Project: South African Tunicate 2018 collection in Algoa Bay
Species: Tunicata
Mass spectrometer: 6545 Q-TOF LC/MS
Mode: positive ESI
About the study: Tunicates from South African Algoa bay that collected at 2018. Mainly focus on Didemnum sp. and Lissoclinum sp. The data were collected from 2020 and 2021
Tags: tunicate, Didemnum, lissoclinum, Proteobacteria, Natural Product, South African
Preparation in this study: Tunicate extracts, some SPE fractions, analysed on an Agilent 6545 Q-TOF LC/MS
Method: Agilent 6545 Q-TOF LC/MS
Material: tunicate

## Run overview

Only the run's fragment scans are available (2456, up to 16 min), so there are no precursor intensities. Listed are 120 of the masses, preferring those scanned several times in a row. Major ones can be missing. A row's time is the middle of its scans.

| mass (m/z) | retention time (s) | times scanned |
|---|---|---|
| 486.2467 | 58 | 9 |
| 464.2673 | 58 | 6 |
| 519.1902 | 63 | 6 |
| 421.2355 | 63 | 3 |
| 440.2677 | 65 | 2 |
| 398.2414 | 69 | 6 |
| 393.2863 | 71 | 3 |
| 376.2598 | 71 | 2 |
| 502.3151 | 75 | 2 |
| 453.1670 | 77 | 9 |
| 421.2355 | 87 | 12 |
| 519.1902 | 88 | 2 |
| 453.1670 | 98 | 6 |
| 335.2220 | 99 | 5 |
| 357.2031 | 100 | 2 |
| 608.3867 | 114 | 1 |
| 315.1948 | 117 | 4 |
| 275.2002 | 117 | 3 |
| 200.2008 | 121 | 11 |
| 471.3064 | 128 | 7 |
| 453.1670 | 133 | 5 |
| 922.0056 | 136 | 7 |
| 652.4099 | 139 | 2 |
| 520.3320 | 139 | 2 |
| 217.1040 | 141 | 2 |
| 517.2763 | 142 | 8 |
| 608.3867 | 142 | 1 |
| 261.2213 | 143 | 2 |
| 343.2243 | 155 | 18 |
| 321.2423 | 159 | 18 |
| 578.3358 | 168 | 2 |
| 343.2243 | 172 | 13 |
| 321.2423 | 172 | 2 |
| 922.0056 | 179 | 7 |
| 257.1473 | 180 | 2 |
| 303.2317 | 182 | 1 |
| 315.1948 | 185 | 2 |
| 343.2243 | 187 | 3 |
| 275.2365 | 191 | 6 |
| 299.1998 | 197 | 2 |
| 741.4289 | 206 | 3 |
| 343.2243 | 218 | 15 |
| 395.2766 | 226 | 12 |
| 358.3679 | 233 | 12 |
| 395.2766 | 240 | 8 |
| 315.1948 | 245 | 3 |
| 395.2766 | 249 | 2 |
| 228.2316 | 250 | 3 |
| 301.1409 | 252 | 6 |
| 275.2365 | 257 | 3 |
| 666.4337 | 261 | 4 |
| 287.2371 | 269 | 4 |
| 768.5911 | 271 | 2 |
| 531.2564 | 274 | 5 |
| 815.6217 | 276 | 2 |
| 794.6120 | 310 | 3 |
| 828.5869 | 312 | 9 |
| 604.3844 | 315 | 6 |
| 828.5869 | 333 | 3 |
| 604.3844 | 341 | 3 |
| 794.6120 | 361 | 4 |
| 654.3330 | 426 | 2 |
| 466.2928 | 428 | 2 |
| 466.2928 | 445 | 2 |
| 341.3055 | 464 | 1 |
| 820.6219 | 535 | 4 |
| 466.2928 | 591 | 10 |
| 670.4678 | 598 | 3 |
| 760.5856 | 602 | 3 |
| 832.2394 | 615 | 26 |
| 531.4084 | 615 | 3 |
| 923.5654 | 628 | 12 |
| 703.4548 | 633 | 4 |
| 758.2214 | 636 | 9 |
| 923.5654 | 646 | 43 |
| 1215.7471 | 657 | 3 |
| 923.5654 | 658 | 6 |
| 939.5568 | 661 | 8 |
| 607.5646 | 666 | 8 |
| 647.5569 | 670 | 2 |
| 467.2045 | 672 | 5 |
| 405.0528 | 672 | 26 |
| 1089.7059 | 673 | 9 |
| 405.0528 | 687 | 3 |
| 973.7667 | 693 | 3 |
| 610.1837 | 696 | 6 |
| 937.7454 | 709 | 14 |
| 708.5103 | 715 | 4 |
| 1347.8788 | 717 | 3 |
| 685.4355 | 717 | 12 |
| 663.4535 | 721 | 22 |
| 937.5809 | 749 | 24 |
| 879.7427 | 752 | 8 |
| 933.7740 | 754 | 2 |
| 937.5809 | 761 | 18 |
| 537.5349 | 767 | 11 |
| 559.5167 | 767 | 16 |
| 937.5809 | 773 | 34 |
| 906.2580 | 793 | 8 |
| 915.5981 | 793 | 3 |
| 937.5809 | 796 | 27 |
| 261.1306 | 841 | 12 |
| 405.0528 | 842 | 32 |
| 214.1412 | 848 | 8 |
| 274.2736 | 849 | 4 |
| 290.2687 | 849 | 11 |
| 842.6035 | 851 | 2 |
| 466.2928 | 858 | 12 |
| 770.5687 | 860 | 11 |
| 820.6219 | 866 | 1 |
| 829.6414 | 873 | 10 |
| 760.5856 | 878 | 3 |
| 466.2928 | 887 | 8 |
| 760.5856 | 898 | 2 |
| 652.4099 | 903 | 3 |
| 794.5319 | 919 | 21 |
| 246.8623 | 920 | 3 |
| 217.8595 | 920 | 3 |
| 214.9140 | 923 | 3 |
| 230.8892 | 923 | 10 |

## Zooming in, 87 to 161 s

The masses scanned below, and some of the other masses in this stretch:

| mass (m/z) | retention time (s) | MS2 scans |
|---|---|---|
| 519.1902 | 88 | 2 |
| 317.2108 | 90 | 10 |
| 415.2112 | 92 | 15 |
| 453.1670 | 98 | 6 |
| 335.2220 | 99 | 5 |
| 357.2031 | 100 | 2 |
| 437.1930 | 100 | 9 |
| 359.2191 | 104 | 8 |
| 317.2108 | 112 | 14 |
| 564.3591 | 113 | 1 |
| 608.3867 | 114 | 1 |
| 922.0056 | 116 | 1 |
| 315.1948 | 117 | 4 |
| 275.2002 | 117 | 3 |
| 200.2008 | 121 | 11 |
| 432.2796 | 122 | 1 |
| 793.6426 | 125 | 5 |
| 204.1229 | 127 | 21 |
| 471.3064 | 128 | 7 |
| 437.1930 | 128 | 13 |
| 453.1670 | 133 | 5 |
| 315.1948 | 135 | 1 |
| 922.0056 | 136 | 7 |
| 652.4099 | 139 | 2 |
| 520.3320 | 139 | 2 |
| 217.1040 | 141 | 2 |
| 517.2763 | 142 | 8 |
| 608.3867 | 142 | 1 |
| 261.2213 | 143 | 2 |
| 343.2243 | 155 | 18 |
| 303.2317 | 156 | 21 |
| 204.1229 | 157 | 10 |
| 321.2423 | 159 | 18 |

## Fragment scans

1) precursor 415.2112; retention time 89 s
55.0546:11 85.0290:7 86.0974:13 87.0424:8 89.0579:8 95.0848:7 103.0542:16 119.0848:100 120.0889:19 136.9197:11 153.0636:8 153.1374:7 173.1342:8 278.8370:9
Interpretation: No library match. Formula: undetermined. Low-mass fragments fit 119.0848 C9H11+, 103.0542 C8H7+, 95.0848 C7H11+, 85.0290 C4H5O2+, 55.0546 C4H7+.

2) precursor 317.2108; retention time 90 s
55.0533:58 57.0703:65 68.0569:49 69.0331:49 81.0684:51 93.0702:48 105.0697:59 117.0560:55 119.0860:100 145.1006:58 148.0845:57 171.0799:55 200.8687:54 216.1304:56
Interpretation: Ion C20H29O3+, likely [M+H]+ of C20H28O3; structure open.

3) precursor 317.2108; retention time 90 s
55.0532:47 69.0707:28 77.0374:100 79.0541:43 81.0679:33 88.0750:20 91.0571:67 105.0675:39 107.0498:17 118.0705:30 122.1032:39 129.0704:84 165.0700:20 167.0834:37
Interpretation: Ion C20H29O3+, likely [M+H]+ of C20H28O3; structure open.

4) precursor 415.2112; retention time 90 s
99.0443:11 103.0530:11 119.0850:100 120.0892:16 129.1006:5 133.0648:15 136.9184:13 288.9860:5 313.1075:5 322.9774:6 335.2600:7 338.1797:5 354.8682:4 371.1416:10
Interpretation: Best ion formula, uncertain: C24H31O6+.
Peak formulas, by exact mass:
313.1075 C18H17O5+ (loss of C6H14O)
133.0648 C9H9O+
119.0850 C9H11+
99.0443 C5H7O2+

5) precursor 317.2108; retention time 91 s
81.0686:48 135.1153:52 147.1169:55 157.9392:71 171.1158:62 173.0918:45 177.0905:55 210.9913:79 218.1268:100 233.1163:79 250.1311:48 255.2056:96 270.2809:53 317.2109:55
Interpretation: Best ion formula, uncertain: C20H29O3+. Some main peaks are unassigned, so the spectrum may be mixed.

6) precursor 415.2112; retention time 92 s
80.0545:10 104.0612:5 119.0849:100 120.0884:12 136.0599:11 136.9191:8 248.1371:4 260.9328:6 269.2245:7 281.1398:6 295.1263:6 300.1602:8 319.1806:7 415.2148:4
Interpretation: Ion C24H31O6+, likely [M+H]+ of C24H30O6; structure open.
Peak formulas, by exact mass:
415.2148 precursor
119.0849 C9H11+
Possible structures for C24H30O6 [M+H]+ (probability):
Austinoneol, C=C1C2(C)CC3=C(C)C4(C=CC(=O)OC4(C)C)CCC3(C)C1(C(=O)OC)C(=O)C2O (0.19)
none of these (0.81)

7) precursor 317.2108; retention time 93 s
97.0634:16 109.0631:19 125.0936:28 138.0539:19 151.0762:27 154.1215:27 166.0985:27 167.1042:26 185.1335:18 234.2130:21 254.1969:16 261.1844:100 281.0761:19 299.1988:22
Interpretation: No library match. Formula: undetermined. Mass differences fit H2O to 299.1988. Low-mass fragments fit 151.0762 C9H11O2+.

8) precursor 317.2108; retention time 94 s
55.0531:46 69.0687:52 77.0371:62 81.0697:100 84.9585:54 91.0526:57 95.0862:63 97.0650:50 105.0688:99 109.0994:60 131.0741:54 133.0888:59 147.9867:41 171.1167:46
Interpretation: Ion formula C20H29O3+; adduct and structure open. Some main peaks are unassigned, so the spectrum may be mixed.

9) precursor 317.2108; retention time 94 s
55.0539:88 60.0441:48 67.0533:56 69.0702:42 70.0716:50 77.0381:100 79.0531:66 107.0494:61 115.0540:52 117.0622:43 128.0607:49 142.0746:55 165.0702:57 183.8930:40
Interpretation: Ion formula C20H29O3+; adduct and structure open.

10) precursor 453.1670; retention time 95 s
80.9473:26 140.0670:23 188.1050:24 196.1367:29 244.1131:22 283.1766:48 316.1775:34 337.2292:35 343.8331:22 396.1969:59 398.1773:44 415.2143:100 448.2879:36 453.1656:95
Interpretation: Best ion formula, uncertain: C24H30KO6+. A better scan would help confirm this. Some main peaks are unassigned, so the spectrum may be mixed.

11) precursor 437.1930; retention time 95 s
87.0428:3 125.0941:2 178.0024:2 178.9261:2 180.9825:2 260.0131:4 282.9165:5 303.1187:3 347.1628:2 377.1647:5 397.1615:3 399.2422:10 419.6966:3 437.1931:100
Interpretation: Best ion formula, uncertain: C24H30NaO6+. A better scan would help confirm this.

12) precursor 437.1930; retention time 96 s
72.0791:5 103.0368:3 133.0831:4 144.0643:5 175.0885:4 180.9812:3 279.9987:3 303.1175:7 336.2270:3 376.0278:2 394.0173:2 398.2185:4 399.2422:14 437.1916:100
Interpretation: Ion formula C24H30NaO6+; adduct and structure open. A better scan would help confirm this.

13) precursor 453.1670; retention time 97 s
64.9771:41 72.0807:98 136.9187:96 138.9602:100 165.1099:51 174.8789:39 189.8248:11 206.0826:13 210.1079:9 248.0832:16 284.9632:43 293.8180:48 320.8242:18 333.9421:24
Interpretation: Best ion formula, uncertain: C24H30KO6+. A better scan would help confirm this. Some main peaks are unassigned, so the spectrum may be mixed.

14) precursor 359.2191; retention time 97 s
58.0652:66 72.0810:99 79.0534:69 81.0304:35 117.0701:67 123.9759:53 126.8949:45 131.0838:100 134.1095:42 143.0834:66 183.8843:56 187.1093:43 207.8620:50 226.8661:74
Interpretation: Best ion formula, uncertain: C20H32NaO4+.

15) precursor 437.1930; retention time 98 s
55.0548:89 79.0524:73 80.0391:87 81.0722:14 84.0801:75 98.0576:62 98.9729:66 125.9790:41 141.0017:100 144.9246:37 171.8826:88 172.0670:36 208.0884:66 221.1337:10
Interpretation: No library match. Formula: undetermined. Low-mass fragments fit 84.0801 C5H10N+, 55.0548 C4H7+.

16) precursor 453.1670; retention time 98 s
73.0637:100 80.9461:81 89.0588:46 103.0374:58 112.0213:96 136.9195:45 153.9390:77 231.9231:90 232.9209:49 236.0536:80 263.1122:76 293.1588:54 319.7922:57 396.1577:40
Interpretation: Best ion formula, uncertain: C24H30KO6+. A better scan would help confirm this. Some main peaks are unassigned, so the spectrum may be mixed.

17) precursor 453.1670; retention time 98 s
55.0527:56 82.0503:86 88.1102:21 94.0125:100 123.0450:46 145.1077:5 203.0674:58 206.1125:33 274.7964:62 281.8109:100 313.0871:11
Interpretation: Best ion formula, uncertain: C24H30KO6+. A better scan would help confirm this. Some main peaks are unassigned, so the spectrum may be mixed.

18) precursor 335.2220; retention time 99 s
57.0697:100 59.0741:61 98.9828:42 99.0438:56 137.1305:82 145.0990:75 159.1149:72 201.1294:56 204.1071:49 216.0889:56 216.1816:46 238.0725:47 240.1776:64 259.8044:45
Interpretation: Ion formula C20H31O4+; adduct and structure open. Some main peaks are unassigned, so the spectrum may be mixed.

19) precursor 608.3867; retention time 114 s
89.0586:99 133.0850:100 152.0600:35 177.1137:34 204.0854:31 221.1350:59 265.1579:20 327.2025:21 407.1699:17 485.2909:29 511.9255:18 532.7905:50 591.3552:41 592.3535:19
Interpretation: Ion formula C26H58NO14+; adduct and structure open.

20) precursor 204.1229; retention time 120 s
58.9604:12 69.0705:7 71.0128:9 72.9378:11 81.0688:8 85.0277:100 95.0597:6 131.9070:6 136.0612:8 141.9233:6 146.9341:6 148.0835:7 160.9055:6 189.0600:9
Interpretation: Ion formula C9H18NO4+; adduct and structure open.
Peak formulas, by exact mass:
136.0612 C4H10NO4+ (loss of C5H8)
85.0277 C4H5O2+ (loss of C5H13NO2)
81.0688 C6H9+ (loss of C3H9NO4)
71.0128 C3H3O2+ (loss of C6H15NO2)
69.0705 C5H9+ (loss of C4H9NO4)

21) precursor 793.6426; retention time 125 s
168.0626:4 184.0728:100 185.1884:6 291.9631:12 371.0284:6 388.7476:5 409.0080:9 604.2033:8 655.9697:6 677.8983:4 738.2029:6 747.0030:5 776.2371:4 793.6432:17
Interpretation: Lipid PC 35:0 (C43H86NO8P, [M+NH4]+); chains and positions are not fixed.
Peak formulas, by exact mass:
793.6432 precursor
184.0728 C5H15NO4P+

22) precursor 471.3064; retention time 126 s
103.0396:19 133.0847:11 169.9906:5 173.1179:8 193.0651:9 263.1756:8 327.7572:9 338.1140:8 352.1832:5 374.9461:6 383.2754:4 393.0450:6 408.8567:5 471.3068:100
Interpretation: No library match. Formula: undetermined. Low-mass fragments fit 173.1179 C9H17O3+, 103.0396 C4H7O3+.

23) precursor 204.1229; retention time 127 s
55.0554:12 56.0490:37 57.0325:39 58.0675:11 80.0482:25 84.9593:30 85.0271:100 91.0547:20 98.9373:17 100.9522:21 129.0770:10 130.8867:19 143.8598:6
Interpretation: Ion formula C9H18NO4+; adduct and structure open.

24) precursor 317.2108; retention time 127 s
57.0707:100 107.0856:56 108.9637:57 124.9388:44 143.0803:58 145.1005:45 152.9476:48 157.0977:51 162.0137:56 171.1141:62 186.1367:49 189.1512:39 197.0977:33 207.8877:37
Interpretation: Ion formula C20H29O3+; adduct and structure open. Some main peaks are unassigned, so the spectrum may be mixed.

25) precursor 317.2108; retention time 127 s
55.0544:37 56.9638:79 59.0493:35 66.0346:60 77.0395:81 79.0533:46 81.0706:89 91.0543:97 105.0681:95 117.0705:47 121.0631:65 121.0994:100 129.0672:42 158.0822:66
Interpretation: Ion C20H29O3+, likely [M+H]+ of C20H28O3; structure open. Some main peaks are unassigned, so the spectrum may be mixed.

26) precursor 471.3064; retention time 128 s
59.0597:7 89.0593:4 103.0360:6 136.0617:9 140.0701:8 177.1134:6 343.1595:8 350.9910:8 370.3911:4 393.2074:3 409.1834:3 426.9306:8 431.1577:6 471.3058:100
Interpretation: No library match. Formula: undetermined. Low-mass fragments fit 89.0593 C4H9O2+, 59.0597 C2H7N2+.

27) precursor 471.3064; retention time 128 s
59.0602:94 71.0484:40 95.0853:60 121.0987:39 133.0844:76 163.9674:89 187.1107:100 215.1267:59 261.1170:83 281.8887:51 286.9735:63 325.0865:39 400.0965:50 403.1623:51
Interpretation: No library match. Formula: undetermined. Low-mass fragments fit 95.0853 C7H11+, 59.0602 C2H7N2+.

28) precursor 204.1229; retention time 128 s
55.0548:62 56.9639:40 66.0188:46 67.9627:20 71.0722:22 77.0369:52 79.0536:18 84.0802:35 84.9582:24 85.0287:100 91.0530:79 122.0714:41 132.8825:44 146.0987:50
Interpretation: Ion formula C9H18NO4+; adduct and structure open.

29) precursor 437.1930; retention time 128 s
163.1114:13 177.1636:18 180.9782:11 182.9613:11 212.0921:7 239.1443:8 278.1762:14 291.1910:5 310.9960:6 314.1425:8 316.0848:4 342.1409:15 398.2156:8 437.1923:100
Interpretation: Best ion formula, uncertain: C24H30NaO6+. A better scan would help confirm this.

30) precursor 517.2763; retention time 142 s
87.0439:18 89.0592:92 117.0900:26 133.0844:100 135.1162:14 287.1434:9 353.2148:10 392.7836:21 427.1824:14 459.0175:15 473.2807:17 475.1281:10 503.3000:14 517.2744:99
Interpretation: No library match. Formula: undetermined. Low-mass fragments fit 135.1162 C10H15+, 89.0592 C4H9O2+, 87.0439 C4H7O2+.

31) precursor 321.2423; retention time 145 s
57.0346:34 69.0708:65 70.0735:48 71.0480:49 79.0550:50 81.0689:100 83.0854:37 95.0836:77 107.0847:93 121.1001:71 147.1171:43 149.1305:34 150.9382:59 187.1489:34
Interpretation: Ion formula C20H33O3+; adduct and structure open.
Peak formulas, by exact mass:
187.1489 C14H19+ (loss of C6H14O3)
147.1171 C11H15+ (loss of C9H18O3)
121.1001 C9H13+
107.0847 C8H11+
83.0854 C6H11+
81.0689 C6H9+
79.0550 C6H7+
69.0708 C5H9+

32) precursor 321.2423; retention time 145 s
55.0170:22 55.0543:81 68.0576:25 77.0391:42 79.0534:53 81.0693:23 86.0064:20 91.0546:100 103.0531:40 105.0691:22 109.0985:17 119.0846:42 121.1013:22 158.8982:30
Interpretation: Ion formula C20H33O3+; adduct and structure open.
Peak formulas, by exact mass:
121.1013 C9H13+
119.0846 C9H11+
105.0691 C8H9+
91.0546 C7H7+
81.0693 C6H9+
79.0534 C6H7+
77.0391 C6H5+
55.0543 C4H7+
55.0170 C3H3O+

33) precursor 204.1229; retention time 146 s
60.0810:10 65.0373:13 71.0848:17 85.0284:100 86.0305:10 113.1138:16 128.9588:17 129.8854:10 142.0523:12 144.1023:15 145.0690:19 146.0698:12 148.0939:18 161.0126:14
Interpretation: Ion formula C9H18NO4+; adduct and structure open.
Peak formulas, by exact mass:
144.1023 C7H14NO2+ (loss of C2H4O2)
85.0284 C4H5O2+ (loss of C5H13NO2)
71.0848 C5H11+ (loss of C4H7NO4)
60.0810 C3H10N+ (loss of C6H8O4)

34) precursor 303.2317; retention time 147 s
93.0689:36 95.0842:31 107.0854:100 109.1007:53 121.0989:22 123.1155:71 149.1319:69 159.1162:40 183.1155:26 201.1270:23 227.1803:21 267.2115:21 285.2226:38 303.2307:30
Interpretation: Ion formula C20H31O2+; adduct and structure open.
Peak formulas, by exact mass:
303.2307 precursor
285.2226 C20H29O+ (loss of H2O)
267.2115 C20H27+ (loss of 2 H2O)
227.1803 C17H23+ (loss of C3H8O2)
201.1270 C14H17O+ (loss of C6H14O)
159.1162 C12H15+ (loss of C8H16O2)
149.1319 C11H17+ (loss of C9H14O2)
109.1007 C8H13+ (loss of C12H18O2)
107.0854 C8H11+ (loss of C12H20O2)
93.0689 C7H9+

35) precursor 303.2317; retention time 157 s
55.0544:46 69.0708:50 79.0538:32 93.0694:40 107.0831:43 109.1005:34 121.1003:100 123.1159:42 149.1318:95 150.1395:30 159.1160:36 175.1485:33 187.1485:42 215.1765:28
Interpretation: Ion formula C20H31O2+; adduct and structure open.
Peak formulas, by exact mass:
187.1485 C14H19+ (loss of C6H12O2)
175.1485 C13H19+ (loss of C7H12O2)
159.1160 C12H15+ (loss of C8H16O2)
149.1318 C11H17+ (loss of C9H14O2)
123.1159 C9H15+ (loss of C11H16O2)
121.1003 C9H13+ (loss of C11H18O2)
109.1005 C8H13+ (loss of C12H18O2)
93.0694 C7H9+
79.0538 C6H7+
69.0708 C5H9+
55.0544 C4H7+

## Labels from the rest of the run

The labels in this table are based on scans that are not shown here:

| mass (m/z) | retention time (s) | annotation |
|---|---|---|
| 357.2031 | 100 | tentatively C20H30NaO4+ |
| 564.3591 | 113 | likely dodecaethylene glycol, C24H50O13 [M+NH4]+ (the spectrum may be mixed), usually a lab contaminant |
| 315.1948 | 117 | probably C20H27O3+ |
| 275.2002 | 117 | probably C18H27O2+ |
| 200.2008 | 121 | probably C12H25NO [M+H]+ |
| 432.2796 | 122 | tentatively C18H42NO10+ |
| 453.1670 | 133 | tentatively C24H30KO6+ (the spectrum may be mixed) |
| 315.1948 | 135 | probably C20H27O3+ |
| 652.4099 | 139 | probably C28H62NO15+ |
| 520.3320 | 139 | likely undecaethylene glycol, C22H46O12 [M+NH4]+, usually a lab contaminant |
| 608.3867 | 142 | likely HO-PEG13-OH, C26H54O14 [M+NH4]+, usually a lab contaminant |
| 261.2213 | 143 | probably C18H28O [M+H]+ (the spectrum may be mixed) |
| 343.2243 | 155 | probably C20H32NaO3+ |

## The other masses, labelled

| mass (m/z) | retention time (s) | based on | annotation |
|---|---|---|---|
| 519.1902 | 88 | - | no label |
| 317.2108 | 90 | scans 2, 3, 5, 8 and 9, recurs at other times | probably C20H28O3 [M+H]+ (perhaps background, or a peak's tail) |
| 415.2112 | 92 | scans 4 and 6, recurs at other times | probably C24H30O6 [M+H]+ (perhaps background, or a peak's tail) |
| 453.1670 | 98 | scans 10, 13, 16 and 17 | tentatively C24H30KO6+ (the spectrum may be mixed) |
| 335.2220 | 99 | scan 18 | probably C20H31O4+ (the spectrum may be mixed) |
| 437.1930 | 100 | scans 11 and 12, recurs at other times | tentatively C24H30NaO6+ (perhaps background, or a peak's tail) |
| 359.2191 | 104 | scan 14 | tentatively C20H32NaO4+ |
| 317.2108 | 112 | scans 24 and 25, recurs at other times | probably C20H28O3 [M+H]+ (the spectrum may be mixed) (perhaps background, or a peak's tail) |
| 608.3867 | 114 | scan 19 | probably C26H58NO14+ |
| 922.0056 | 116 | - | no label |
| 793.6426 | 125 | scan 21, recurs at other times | PC 35:0, C43H86NO8P [M+NH4]+ (perhaps background, or a peak's tail) |
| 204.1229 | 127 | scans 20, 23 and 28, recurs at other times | C9H18NO4+ (perhaps background, or a peak's tail) |
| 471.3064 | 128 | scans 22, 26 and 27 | no label |
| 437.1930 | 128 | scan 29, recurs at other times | tentatively C24H30NaO6+ (perhaps background, or a peak's tail) |
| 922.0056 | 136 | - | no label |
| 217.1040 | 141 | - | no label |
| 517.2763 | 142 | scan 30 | no label |
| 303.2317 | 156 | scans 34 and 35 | C20H31O2+ |
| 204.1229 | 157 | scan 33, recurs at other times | C9H18NO4+ (perhaps background, or a peak's tail) |
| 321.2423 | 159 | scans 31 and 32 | C20H33O3+ |